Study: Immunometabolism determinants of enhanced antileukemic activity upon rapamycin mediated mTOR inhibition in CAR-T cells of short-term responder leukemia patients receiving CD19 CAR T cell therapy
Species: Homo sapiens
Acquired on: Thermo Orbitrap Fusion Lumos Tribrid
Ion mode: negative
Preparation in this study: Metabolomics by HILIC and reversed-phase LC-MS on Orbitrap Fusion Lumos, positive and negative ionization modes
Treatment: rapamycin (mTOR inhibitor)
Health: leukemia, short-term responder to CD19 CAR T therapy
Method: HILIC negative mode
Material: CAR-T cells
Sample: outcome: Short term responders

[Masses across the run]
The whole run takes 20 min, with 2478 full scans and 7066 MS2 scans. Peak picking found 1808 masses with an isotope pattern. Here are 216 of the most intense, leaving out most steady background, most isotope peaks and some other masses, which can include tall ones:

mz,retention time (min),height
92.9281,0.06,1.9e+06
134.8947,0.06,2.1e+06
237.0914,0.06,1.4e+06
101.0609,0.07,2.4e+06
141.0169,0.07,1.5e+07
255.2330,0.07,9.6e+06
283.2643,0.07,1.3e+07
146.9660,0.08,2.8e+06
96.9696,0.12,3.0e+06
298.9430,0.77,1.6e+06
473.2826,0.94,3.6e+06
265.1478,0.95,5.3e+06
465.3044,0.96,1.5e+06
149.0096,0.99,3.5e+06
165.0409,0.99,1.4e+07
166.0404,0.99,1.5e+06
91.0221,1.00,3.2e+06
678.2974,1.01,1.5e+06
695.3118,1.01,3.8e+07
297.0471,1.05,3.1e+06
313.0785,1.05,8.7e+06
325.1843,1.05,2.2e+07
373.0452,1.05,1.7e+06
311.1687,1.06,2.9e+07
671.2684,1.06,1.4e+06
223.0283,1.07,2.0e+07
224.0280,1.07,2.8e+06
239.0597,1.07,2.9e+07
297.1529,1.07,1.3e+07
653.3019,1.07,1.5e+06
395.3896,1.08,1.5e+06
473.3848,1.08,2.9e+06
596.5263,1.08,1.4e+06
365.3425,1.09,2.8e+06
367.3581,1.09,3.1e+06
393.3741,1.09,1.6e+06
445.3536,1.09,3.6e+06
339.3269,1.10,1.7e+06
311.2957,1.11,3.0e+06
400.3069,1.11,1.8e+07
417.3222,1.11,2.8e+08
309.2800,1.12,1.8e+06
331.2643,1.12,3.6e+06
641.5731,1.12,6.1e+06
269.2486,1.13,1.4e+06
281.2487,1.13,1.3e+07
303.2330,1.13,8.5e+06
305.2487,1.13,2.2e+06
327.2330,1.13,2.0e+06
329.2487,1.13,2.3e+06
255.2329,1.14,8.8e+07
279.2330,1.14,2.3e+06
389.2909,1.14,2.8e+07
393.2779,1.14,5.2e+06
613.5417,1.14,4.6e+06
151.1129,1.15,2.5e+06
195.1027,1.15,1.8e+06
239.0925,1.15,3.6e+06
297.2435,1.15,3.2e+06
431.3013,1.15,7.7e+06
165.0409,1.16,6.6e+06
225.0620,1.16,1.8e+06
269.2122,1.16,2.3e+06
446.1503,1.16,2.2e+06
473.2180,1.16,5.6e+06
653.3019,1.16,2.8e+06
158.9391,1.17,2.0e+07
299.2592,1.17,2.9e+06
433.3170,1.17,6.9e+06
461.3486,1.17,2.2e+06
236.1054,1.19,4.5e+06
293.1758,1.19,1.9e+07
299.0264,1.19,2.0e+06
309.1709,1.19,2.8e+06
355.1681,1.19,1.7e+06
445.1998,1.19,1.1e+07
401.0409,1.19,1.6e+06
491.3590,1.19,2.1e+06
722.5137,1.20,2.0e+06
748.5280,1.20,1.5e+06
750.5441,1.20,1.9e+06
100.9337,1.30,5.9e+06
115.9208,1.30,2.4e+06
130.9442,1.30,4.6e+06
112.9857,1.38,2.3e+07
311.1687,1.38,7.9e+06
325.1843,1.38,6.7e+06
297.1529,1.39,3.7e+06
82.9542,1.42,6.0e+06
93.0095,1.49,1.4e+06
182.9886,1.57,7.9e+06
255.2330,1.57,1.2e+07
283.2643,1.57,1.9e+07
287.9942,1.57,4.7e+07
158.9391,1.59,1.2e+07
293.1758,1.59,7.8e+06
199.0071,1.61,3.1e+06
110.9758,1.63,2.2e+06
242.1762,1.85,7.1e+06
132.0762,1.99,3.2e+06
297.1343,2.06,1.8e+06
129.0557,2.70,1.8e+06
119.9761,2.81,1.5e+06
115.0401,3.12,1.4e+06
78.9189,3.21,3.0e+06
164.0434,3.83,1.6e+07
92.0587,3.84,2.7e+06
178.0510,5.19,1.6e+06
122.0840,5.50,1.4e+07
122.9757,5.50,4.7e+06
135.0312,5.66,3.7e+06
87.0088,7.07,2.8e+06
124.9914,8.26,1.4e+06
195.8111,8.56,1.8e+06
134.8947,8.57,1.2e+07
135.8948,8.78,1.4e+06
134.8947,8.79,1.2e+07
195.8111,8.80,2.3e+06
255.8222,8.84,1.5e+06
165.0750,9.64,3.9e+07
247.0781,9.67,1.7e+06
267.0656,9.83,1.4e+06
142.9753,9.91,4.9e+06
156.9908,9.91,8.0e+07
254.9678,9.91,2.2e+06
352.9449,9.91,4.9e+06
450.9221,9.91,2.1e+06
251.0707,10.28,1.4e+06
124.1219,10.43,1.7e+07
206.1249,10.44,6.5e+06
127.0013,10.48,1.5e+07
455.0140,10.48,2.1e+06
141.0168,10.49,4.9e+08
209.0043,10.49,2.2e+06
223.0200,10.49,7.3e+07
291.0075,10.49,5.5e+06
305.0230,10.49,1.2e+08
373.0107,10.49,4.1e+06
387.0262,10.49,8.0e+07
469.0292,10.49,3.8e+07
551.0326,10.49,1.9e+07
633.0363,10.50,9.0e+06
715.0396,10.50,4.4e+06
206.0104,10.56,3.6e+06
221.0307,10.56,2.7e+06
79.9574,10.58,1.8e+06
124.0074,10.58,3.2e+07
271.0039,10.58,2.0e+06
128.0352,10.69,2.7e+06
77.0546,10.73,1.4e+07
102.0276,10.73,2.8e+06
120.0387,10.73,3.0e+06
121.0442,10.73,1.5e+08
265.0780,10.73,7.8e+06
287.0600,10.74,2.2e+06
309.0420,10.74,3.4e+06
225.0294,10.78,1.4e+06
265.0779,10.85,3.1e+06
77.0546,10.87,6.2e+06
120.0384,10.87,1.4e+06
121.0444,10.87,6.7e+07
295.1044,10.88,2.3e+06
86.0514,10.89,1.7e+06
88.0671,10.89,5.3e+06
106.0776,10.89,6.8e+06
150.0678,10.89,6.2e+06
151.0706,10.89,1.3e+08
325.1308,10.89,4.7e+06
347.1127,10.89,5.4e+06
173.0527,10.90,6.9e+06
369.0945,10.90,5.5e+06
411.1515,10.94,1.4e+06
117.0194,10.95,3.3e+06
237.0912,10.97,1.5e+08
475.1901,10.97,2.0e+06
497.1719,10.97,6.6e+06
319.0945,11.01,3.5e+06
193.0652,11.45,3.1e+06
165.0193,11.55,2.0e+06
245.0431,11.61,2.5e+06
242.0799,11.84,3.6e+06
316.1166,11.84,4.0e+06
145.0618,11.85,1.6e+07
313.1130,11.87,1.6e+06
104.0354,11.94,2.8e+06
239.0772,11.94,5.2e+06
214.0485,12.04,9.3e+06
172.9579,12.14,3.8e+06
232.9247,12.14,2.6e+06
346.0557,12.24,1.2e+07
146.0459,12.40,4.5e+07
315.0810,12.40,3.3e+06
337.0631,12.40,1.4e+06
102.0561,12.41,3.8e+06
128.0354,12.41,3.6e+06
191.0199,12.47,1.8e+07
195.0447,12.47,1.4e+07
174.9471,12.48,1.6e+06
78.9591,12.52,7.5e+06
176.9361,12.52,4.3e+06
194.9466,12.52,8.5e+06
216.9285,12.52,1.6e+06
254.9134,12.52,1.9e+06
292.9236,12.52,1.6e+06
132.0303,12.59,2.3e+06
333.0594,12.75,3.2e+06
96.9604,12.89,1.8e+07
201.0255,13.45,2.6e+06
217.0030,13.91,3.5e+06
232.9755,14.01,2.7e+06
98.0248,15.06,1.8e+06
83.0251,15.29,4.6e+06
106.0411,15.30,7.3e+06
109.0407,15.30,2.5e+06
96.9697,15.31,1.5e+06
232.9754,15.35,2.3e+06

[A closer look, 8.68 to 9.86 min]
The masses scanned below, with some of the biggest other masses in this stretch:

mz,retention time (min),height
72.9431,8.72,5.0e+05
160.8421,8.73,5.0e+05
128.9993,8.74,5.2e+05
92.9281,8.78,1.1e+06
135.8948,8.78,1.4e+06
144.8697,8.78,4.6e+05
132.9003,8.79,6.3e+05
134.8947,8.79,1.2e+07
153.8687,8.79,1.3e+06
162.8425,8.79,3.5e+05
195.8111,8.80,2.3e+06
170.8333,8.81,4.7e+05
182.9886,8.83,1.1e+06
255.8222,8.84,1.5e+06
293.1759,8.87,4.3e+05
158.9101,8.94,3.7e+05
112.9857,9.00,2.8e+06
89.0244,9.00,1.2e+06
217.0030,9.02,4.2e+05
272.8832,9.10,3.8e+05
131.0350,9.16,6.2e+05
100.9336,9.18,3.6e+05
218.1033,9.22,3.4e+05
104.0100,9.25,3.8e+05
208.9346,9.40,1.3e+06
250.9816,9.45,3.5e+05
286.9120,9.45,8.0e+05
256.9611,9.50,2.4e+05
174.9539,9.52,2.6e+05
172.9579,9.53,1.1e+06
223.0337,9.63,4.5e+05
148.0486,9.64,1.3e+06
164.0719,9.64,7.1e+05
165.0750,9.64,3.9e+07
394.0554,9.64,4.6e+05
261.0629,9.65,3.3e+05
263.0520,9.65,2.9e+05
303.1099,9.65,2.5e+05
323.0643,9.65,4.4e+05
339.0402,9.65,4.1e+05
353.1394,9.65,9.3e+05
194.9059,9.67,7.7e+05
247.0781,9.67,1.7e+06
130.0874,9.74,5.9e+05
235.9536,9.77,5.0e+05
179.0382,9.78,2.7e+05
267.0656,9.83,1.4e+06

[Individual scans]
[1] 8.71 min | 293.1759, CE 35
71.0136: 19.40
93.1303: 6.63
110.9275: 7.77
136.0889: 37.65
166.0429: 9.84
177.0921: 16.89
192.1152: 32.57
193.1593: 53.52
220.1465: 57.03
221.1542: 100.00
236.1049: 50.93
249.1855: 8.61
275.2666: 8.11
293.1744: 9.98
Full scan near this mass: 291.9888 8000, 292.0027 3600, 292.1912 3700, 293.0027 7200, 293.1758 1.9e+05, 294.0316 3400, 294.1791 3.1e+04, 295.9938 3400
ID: Precursor ion composition C17H25O4-; no structure assigned.
Peak formulas, by exact mass: 71.0136 C3H3O2- | 136.0889 C9H12O-• | 177.0921 C11H13O2- | 192.1152 C12H16O2-• | 193.1593 C13H21O- | 220.1465 C14H20O2-• | 221.1542 C14H21O2- loss of C3H4O2 | 236.1049 C13H16O4-• | 249.1855 C16H25O2- loss of CO2 | 293.1744 C17H25O4- precursor

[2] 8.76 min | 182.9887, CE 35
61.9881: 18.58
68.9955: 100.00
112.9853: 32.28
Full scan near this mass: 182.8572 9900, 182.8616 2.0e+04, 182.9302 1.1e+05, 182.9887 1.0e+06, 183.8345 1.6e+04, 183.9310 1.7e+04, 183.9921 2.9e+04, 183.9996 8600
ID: Ion formula C3HF6O2-; adduct and structure open. Class: Organooxygen compounds.
Peak formulas, by exact mass: 68.9955 CF3- | 112.9853 C2F3O2- loss of CHF3

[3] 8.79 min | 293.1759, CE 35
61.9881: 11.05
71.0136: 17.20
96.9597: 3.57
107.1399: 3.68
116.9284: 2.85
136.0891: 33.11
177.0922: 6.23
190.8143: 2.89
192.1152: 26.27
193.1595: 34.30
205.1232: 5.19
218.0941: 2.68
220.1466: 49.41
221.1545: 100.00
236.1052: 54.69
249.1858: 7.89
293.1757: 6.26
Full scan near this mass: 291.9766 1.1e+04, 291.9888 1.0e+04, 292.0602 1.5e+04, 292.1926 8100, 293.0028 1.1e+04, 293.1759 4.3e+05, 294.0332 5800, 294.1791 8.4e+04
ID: Formula only (level 4): ion C17H25O4-; adduct uncertain.
Peak formulas, by exact mass: 71.0136 C3H3O2- | 136.0891 C9H12O-• | 177.0922 C11H13O2- | 192.1152 C12H16O2-• | 193.1595 C13H21O- | 205.1232 C13H17O2- loss of C4H8O2 | 220.1466 C14H20O2-• | 221.1545 C14H21O2- loss of C3H4O2 | 236.1052 C13H16O4-• | 249.1858 C16H25O2- loss of CO2 | 293.1757 C17H25O4- precursor

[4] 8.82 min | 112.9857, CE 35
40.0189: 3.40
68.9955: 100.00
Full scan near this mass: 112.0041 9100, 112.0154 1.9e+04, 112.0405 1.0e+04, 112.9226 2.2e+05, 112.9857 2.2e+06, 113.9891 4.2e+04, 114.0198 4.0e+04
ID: Ion formula C2F3O2-; adduct and structure open. Class: Carboxylic acids and derivatives. Possibly formed in the source.
Peak formulas, by exact mass: 68.9955 CF3- loss of CO2

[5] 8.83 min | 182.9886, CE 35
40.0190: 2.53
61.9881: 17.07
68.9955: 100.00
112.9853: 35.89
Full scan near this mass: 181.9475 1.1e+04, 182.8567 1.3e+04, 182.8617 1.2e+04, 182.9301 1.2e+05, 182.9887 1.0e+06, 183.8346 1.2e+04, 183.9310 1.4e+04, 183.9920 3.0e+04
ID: Ion formula C3HF6O2-; adduct and structure open. Class: Organooxygen compounds.
Peak formulas, by exact mass: 68.9955 CF3- | 112.9853 C2F3O2- loss of CHF3

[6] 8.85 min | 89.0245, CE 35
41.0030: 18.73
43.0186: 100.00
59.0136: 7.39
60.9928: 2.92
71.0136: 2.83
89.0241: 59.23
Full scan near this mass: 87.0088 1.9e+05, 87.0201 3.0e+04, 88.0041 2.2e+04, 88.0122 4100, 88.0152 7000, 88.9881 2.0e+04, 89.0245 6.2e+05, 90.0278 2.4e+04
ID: Ion formula C3H5O3-; adduct and structure open.
Peak formulas, by exact mass: 41.0030 C2HO- loss of CH4O2 | 43.0186 C2H3O- loss of CH2O2 | 59.0136 C2H3O2- loss of CH2O | 89.0241 C3H5O3- precursor

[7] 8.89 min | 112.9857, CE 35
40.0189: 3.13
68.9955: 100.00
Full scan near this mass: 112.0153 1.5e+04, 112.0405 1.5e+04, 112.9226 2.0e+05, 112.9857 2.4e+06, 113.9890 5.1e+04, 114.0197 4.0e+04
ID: Ion formula C2F3O2-; adduct and structure open. Class: Carboxylic acids and derivatives. Possibly formed in the source.
Peak formulas, by exact mass: 68.9955 CF3- loss of CO2

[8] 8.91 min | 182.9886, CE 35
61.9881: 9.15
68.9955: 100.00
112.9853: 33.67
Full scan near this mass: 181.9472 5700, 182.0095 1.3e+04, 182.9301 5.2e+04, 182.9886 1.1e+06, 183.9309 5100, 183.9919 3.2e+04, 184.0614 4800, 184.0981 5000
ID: Ion formula C3HF6O2-; adduct and structure open. Class: Organooxygen compounds.
Peak formulas, by exact mass: 68.9955 CF3- | 112.9853 C2F3O2- loss of CHF3

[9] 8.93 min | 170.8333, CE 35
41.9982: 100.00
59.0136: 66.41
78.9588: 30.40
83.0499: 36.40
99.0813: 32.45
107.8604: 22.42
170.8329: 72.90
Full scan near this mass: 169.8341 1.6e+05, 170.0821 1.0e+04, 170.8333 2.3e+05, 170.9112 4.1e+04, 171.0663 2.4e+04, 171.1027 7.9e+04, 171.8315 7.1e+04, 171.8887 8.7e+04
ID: No confident match or formula.

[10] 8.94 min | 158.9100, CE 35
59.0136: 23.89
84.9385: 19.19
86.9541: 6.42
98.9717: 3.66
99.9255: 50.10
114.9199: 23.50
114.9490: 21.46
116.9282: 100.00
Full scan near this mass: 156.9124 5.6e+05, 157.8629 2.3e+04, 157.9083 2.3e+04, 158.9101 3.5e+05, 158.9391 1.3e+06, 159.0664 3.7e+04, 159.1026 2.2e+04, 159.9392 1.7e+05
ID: Likely inorganic or metal-containing ion. The spectrum may be mixed.

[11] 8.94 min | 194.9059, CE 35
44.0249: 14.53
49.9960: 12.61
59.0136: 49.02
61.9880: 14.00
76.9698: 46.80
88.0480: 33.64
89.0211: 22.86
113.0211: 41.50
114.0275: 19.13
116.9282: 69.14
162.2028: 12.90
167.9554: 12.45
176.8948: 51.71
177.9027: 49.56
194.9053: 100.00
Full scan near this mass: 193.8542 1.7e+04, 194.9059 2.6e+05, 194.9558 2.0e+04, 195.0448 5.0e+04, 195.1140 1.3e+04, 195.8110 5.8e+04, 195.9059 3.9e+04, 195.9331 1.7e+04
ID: Neutral losses: H2O to 176.8948.

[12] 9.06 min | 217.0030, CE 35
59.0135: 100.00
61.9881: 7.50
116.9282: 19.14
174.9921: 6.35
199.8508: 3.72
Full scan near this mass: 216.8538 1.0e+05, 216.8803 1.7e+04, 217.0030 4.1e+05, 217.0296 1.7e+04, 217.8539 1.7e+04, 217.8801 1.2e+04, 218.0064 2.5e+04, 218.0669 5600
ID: Tentative formulas, best first: C4H11O6P2-, score 0.18. By mass alone: 59.0135 C2H3O2-.

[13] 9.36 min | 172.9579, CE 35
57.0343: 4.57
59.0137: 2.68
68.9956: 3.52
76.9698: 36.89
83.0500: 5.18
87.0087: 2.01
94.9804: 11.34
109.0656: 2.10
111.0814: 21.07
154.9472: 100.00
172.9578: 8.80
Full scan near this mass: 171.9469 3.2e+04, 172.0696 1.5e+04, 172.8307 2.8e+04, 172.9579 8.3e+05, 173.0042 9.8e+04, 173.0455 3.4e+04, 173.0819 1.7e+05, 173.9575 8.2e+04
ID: Likely inorganic or metal-containing ion.

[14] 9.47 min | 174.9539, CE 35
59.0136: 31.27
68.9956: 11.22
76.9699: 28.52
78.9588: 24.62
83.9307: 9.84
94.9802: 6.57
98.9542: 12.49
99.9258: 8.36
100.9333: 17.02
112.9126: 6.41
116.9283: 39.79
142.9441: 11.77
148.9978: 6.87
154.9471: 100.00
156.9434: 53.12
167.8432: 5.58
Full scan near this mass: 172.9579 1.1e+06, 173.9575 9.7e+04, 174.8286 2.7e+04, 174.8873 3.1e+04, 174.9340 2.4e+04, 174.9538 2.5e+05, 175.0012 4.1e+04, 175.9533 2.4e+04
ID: Likely inorganic or metal-containing ion.

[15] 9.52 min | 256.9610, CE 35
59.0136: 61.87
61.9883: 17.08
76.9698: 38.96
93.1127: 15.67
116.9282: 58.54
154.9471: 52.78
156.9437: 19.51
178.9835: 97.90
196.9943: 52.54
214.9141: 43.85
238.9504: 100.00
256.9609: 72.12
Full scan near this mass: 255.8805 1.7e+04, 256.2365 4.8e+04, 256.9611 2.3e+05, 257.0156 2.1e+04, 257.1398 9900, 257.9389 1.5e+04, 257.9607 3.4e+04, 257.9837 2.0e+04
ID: Likely inorganic or metal-containing ion.

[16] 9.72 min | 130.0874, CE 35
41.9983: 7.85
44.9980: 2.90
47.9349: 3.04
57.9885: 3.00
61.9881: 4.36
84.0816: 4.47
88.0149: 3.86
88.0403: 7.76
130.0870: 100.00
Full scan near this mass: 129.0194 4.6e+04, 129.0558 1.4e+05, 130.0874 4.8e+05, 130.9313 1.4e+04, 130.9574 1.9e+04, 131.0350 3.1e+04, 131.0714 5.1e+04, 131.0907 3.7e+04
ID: Ion formula C6H12NO2-; adduct and structure open.
Peak formulas, by exact mass: 41.9983 CNO- loss of C5H12O | 44.9980 CHO2- loss of C5H11N | 84.0816 C5H10N- loss of CH2O2 | 88.0403 C3H6NO2- loss of C3H6 | 130.0870 C6H12NO2- precursor

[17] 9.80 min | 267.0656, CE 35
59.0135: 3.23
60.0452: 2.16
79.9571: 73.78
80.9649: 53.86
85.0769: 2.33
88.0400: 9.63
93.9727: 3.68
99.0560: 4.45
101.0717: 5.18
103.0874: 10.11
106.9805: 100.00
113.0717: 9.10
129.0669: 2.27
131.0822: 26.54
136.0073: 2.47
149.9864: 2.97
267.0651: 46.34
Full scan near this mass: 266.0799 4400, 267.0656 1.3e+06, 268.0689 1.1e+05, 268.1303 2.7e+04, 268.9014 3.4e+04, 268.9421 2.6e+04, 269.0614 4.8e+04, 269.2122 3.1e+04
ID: Likely formula C8H16N2O6S ([M-H]-, ion C8H15N2O6S-).
Chance of each structure for C8H16N2O6S [M-H]-: O=CN(CCO)CCN(C=O)CCS(=O)(=O)O, p=0.48 | something else, p=0.52
Peak formulas, by exact mass: 80.9649 HO3S- | 88.0400 C3H6NO2- | 99.0560 C4H7N2O- | 101.0717 C4H9N2O- | 103.0874 C4H11N2O- | 106.9805 C2H3O3S- | 113.0717 C5H9N2O- | 131.0822 C5H11N2O2- | 267.0651 C8H15N2O6S- precursor

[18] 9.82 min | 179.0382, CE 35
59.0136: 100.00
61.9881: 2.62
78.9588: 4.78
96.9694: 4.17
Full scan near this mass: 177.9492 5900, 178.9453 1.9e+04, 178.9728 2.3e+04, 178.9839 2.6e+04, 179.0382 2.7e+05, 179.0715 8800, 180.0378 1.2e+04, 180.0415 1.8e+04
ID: Tentative composition C6H11O4S-.
Peak formulas, by exact mass: 59.0136 C2H3O2-

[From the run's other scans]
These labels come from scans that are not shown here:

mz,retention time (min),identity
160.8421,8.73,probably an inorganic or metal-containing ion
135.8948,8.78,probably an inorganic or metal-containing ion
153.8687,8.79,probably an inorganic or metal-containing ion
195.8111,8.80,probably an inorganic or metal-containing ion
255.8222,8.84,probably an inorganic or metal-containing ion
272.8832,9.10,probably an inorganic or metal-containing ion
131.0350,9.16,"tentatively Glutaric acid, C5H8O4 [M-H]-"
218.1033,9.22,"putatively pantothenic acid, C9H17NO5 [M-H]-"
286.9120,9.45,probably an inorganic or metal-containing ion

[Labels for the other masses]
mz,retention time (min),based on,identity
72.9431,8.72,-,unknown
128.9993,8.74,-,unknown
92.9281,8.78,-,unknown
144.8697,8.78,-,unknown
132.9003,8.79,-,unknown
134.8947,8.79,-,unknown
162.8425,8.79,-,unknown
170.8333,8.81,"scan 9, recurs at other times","unknown (perhaps background, or a peak's tail)"
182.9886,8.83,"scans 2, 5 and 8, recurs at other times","C3HF6O2- (perhaps background, or a peak's tail)"
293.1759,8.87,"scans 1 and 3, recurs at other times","C17H25O4- (perhaps background, or a peak's tail)"
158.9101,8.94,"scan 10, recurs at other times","probably an inorganic or metal-containing ion (perhaps background, or a peak's tail)"
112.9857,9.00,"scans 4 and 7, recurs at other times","C2F3O2- (perhaps background, or a peak's tail)"
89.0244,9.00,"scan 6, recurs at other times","C3H5O3- (perhaps background, or a peak's tail)"
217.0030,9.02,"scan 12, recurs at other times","unknown (perhaps background, or a peak's tail)"
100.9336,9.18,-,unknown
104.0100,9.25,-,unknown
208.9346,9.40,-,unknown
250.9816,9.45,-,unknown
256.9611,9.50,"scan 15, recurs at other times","probably an inorganic or metal-containing ion (perhaps background, or a peak's tail)"
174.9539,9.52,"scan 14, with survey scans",probably an isotope peak of 172.9579
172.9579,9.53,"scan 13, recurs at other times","probably an inorganic or metal-containing ion (perhaps background, or a peak's tail)"
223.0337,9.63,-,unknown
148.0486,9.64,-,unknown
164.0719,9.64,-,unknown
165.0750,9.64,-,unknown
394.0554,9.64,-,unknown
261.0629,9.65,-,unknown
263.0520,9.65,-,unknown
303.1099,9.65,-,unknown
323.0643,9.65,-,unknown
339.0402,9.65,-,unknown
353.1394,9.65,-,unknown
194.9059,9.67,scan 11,unknown
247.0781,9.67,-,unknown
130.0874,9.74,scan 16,C6H12NO2-
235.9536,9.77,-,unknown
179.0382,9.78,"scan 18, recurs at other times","tentatively C6H11O4S- (perhaps background, or a peak's tail)"
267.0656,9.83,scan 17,probably C8H16N2O6S [M-H]-